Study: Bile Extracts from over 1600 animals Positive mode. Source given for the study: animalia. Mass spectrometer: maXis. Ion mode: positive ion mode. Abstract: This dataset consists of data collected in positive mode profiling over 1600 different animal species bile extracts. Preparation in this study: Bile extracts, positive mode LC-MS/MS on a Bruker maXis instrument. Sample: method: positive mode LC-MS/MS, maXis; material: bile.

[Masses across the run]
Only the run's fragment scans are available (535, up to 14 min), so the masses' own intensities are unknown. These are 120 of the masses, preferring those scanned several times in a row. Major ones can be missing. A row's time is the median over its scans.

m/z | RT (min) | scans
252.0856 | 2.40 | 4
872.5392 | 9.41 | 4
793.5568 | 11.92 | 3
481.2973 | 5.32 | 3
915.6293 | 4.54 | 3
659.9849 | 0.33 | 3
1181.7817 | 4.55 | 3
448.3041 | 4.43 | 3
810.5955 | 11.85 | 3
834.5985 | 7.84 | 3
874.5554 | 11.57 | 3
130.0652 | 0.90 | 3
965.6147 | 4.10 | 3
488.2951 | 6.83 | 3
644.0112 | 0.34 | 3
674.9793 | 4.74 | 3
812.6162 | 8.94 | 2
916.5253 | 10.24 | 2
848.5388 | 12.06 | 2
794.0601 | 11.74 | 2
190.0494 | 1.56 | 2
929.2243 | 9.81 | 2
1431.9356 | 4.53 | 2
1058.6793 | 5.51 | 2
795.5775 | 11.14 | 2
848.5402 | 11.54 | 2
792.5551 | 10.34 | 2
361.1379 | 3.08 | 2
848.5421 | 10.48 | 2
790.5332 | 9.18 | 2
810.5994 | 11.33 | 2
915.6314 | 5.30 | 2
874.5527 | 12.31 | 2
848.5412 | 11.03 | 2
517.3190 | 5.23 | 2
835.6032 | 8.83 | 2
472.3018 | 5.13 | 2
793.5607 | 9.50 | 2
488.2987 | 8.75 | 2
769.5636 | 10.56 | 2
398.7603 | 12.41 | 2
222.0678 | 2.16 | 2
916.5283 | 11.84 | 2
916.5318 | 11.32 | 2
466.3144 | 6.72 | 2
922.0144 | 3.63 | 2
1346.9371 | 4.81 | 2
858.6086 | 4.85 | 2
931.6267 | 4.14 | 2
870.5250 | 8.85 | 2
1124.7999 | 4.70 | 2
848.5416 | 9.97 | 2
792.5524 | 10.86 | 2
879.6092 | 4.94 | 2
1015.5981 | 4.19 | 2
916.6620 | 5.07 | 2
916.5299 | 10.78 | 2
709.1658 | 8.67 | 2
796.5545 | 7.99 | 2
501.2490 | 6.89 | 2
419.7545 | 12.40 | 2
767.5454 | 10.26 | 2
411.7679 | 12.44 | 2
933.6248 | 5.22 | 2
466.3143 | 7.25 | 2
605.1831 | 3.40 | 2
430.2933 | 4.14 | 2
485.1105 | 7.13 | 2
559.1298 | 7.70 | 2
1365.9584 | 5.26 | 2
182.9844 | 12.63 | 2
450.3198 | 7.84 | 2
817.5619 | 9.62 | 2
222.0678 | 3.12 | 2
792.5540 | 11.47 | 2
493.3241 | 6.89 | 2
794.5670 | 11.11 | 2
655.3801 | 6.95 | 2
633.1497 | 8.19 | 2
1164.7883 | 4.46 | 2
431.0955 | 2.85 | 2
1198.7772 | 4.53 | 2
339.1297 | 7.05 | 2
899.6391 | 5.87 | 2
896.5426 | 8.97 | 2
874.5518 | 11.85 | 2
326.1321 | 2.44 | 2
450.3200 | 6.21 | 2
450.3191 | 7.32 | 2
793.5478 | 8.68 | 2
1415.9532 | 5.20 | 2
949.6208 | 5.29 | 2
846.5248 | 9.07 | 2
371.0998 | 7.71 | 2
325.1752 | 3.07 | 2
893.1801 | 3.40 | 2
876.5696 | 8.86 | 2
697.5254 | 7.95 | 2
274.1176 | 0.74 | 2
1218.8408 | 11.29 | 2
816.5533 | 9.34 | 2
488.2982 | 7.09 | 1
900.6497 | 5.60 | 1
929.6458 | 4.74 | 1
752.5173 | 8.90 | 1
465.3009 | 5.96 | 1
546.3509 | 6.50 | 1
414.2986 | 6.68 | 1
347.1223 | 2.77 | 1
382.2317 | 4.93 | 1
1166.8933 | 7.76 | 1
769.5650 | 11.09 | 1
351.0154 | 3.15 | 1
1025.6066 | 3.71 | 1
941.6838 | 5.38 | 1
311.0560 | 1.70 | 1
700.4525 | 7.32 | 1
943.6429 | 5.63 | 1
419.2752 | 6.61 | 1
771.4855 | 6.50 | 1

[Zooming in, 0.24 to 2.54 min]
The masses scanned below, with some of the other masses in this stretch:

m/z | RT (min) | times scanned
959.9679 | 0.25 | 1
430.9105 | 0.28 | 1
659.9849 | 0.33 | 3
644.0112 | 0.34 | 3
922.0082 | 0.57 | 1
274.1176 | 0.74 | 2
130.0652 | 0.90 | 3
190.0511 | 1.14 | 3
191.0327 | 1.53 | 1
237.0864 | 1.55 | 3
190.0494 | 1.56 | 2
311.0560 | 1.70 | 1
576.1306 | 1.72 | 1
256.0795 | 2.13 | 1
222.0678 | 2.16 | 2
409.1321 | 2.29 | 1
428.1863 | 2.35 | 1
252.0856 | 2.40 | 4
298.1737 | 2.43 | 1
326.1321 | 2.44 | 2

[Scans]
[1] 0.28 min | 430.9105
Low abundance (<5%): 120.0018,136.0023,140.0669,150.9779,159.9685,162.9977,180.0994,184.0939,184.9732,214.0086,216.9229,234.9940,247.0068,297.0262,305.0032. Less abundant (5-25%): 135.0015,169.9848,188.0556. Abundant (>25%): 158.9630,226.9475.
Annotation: Likely salt cluster ion. A better scan would help confirm this.

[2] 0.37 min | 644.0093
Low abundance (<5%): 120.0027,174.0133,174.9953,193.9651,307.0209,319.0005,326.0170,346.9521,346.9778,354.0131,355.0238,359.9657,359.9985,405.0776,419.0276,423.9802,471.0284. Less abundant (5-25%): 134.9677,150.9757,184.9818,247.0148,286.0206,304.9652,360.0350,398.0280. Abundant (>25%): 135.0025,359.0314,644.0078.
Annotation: Likely inorganic or metal-containing ion. A better scan would help confirm this.

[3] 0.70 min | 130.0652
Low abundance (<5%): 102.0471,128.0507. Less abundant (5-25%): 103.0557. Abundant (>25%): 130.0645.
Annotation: Tentative composition C9H8N+. A better scan would help confirm this.

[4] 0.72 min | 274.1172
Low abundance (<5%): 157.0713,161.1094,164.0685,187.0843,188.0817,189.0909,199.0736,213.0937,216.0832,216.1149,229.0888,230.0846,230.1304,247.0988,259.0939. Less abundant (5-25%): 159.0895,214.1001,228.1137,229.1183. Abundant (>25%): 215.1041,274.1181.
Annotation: C14H16N3O3+; most likely C14H15N3O3 as [M+H]+. No structure assigned. A better scan would help confirm this.
Fragment ions: 274.1181 precursor; 228.1137 C13H14N3O+ (CH2O2 lost); 215.1041 C12H13N3O+•; 189.0909 C12H13O2+ (C2H3N3O lost); 188.0817 C10H10N3O+ (C4H6O2 lost)

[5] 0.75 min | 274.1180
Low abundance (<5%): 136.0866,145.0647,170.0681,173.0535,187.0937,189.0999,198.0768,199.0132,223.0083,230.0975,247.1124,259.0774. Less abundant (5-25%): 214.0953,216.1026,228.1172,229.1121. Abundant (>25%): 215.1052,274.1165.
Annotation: C14H16N3O3+; most likely C14H15N3O3 as [M+H]+. No structure assigned.

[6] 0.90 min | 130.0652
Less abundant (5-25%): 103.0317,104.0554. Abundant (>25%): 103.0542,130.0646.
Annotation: Ion formula C9H8N+; adduct and structure open. A better scan would help confirm this.
Fragment ions: 130.0646 precursor; 103.0542 C8H7+ (HCN lost)

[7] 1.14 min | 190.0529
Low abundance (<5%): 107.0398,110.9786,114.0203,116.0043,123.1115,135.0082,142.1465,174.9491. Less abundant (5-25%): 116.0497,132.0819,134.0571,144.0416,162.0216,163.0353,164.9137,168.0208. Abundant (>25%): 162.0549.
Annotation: Tentative composition C7H12NO3S+. The call may need more than this one scan.

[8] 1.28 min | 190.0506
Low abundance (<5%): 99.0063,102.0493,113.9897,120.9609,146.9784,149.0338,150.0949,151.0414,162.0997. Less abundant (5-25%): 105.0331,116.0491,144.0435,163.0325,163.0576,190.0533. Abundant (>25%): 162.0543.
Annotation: Likely Kynurenic acid, O=C(O)c1cc(=O)c2ccccc2[nH]1 (C10H7NO3, [M+H]+). Class: Quinolines and derivatives.
Structure candidates for C10H7NO3 [M+H]+, most likely first: Kynurenic acid, O=C(O)c1cc(=O)c2ccccc2[nH]1 77%; 8-hydroxy-2-quinolinecarboxylic acid, O=C(O)c1ccc2cccc(O)c2n1 5%; other 18%
Fragment ions: 162.0543 C9H8NO2+ (CO lost); 144.0435 C9H6NO+ (CH2O2 lost); 116.0491 C8H6N+ (C2H2O3 lost); 105.0331 C7H5O+ (C3H3NO2 lost)

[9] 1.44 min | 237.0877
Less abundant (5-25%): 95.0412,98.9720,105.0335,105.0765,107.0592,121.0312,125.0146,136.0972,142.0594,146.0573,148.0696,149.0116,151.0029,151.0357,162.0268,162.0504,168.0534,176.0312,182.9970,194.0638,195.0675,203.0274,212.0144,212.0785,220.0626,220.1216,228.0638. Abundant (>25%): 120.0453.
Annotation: Tentative composition C11H13N2O4+. A better scan would help confirm this.

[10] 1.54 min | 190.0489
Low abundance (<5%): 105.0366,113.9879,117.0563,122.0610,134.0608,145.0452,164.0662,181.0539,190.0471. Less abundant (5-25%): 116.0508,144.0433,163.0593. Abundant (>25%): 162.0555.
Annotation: C10H8NO3+; most likely C10H7NO3 as [M+H]+. No structure assigned. A better scan would help confirm this.
Structure candidates for C10H7NO3 [M+H]+, most likely first: Kynurenic acid, O=C(O)c1cc(=O)c2ccccc2[nH]1 25%; 8-hydroxy-2-quinolinecarboxylic acid, O=C(O)c1ccc2cccc(O)c2n1 7%; other 68%
Fragment ions: 162.0555 C9H8NO2+ (CO lost); 144.0433 C9H6NO+ (CH2O2 lost); 134.0608 C8H8NO+ (C2O2 lost)

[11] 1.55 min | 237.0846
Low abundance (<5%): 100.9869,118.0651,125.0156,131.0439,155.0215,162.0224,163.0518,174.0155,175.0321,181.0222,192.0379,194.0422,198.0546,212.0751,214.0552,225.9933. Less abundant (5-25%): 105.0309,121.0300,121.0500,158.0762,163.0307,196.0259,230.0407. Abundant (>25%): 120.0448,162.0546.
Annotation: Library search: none. Candidate ion formulas, none certain: C11H13N2O4+ 0.12.

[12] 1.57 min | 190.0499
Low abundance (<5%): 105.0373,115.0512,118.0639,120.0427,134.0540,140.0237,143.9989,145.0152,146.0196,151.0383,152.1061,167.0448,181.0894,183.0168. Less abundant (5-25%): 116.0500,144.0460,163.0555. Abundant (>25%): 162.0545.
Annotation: C10H8NO3+; most likely C10H7NO3 as [M+H]+. No structure assigned. A better scan would help confirm this.
Structure candidates for C10H7NO3 [M+H]+, most likely first: Kynurenic acid, O=C(O)c1cc(=O)c2ccccc2[nH]1 23%; 8-hydroxy-2-quinolinecarboxylic acid, O=C(O)c1ccc2cccc(O)c2n1 6%; other 71%
Fragment ions: 162.0545 C9H8NO2+ (CO lost); 116.0500 C8H6N+ (C2H2O3 lost)

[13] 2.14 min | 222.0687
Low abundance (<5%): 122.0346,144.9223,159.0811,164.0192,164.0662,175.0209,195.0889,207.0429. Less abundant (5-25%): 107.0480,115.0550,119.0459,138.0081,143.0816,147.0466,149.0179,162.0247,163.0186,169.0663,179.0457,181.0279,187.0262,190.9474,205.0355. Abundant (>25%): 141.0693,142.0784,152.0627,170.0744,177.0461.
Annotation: Ion formula C12H13ClNO+; adduct and structure open.
Fragment ions: 177.0461 C11H10Cl+ (CH3NO lost); 152.0627 C12H8+•; 142.0784 C11H10+•; 141.0693 C11H9+ (CH4ClNO lost); 115.0550 C9H7+; 107.0480 C7H7O+

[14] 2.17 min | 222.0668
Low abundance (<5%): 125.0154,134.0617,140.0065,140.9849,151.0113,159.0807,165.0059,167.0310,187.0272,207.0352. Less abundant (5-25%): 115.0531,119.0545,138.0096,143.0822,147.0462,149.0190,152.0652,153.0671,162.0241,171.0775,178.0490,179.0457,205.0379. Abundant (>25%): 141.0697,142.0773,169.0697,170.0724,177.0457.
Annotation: Ion formula C12H13ClNO+; adduct and structure open. A better scan would help confirm this.
Fragment ions: 177.0457 C11H10Cl+ (CH3NO lost); 142.0773 C11H10+•; 141.0697 C11H9+ (CH4ClNO lost); 138.0096 C7H5ClN+ (C5H8O lost); 115.0531 C9H7+

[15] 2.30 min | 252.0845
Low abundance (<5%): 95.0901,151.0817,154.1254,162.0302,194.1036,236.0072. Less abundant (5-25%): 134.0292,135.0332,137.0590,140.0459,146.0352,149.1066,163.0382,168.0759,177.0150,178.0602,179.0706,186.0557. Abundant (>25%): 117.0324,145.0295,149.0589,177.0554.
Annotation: Ion formula C12H14NO5+; adduct and structure open.
Fragment ions: 186.0557 C11H8NO2+; 179.0706 C10H11O3+ (C2H3NO2 lost); 177.0554 C10H9O3+ (C2H5NO2 lost); 163.0382 C9H7O3+ (C3H7NO2 lost); 149.0589 C9H9O2+; 137.0590 C8H9O2+; 117.0324 C8H5O+

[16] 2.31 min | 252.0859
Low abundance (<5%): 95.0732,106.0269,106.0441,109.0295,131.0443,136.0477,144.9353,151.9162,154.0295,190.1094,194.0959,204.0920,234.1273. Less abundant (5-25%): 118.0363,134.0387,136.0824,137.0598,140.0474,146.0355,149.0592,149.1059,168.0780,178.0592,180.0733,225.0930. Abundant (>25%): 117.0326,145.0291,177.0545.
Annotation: Ion formula C12H14NO5+; adduct and structure open.
Fragment ions: 177.0545 C10H9O3+ (C2H5NO2 lost); 168.0780 C9H12O3+•; 149.0592 C9H9O2+; 145.0291 C9H5O2+; 140.0474 C7H8O3+•; 137.0598 C8H9O2+; 117.0326 C8H5O+

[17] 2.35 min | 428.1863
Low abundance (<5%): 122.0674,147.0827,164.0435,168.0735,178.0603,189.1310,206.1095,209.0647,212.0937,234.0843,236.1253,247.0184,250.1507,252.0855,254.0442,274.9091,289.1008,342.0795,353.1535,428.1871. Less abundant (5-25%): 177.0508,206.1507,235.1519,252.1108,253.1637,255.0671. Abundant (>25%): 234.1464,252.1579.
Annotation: Tentative composition C20H30NO9+.
Fragment ions: 428.1871 precursor; 252.1579 C14H22NO3+

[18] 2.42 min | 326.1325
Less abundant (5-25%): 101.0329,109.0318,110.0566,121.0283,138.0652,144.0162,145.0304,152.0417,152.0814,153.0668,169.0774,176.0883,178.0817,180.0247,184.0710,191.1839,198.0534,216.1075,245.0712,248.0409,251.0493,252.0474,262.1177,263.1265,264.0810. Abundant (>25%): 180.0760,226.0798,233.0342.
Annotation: Tentative composition C14H20N3O6+.
Fragment ions: 262.1177 C13H16N3O3+ (CH2O2 + H2O lost); 198.0534 C12H8NO2+; 180.0760 C8H10N3O2+; 180.0247 C3H6N3O6+; 178.0817 C5H12N3O4+; 152.0814 C7H10N3O+; 138.0652 C6H8N3O+; 121.0283 C7H5O2+

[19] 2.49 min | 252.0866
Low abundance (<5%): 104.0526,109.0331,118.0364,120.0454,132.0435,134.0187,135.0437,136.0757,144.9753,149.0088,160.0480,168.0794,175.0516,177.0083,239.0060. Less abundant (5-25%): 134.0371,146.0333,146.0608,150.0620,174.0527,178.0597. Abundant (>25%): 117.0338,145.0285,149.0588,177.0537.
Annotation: [M+H]+ of C12H13NO5; best candidate, uncertain: N-feruloylglycine, COc1cc(C=CC(=O)NCC(=O)O)ccc1O.
Structure candidates for C12H13NO5 [M+H]+, most likely first: N-feruloylglycine, COc1cc(C=CC(=O)NCC(=O)O)ccc1O 59%; other 41%
Fragment ions: 177.0537 C10H9O3+ (C2H5NO2 lost); 149.0588 C9H9O2+; 146.0608 C9H8NO+; 145.0285 C9H5O2+; 117.0338 C8H5O+

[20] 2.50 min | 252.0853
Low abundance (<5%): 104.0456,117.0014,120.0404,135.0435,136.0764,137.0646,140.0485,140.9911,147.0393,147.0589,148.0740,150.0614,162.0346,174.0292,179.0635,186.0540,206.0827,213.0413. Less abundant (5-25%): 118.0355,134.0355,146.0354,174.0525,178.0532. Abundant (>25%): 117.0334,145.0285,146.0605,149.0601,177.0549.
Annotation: [M+H]+ of C12H13NO5; best candidate, uncertain: N-feruloylglycine, COc1cc(C=CC(=O)NCC(=O)O)ccc1O.
Structure candidates for C12H13NO5 [M+H]+, most likely first: N-feruloylglycine, COc1cc(C=CC(=O)NCC(=O)O)ccc1O 59%; other 41%
Fragment ions: 177.0549 C10H9O3+ (C2H5NO2 lost); 149.0601 C9H9O2+; 146.0605 C9H8NO+; 146.0354 C9H6O2+•; 145.0285 C9H5O2+; 135.0435 C8H7O2+; 117.0334 C8H5O+

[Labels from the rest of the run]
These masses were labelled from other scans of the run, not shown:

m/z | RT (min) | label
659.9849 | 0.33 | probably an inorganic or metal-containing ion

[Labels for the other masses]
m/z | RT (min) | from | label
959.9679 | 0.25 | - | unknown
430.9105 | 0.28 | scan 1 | probably a salt cluster ion
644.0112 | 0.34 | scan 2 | probably an inorganic or metal-containing ion
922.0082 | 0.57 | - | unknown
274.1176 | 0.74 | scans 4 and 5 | probably C14H15N3O3 [M+H]+
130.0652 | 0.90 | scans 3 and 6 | tentatively C9H8N+
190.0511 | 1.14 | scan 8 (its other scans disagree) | likely Kynurenic acid, C10H7NO3 [M+H]+
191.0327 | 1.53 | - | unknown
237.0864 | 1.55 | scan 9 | tentatively C11H13N2O4+
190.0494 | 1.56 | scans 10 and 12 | probably C10H7NO3 [M+H]+
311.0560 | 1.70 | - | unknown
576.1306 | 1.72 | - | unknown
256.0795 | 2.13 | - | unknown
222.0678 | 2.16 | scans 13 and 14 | C12H13ClNO+
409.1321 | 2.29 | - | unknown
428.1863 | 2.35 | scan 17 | tentatively C20H30NO9+
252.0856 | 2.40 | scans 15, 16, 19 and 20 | tentatively N-feruloylglycine, C12H13NO5 [M+H]+
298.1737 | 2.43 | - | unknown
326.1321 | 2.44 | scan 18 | tentatively C14H20N3O6+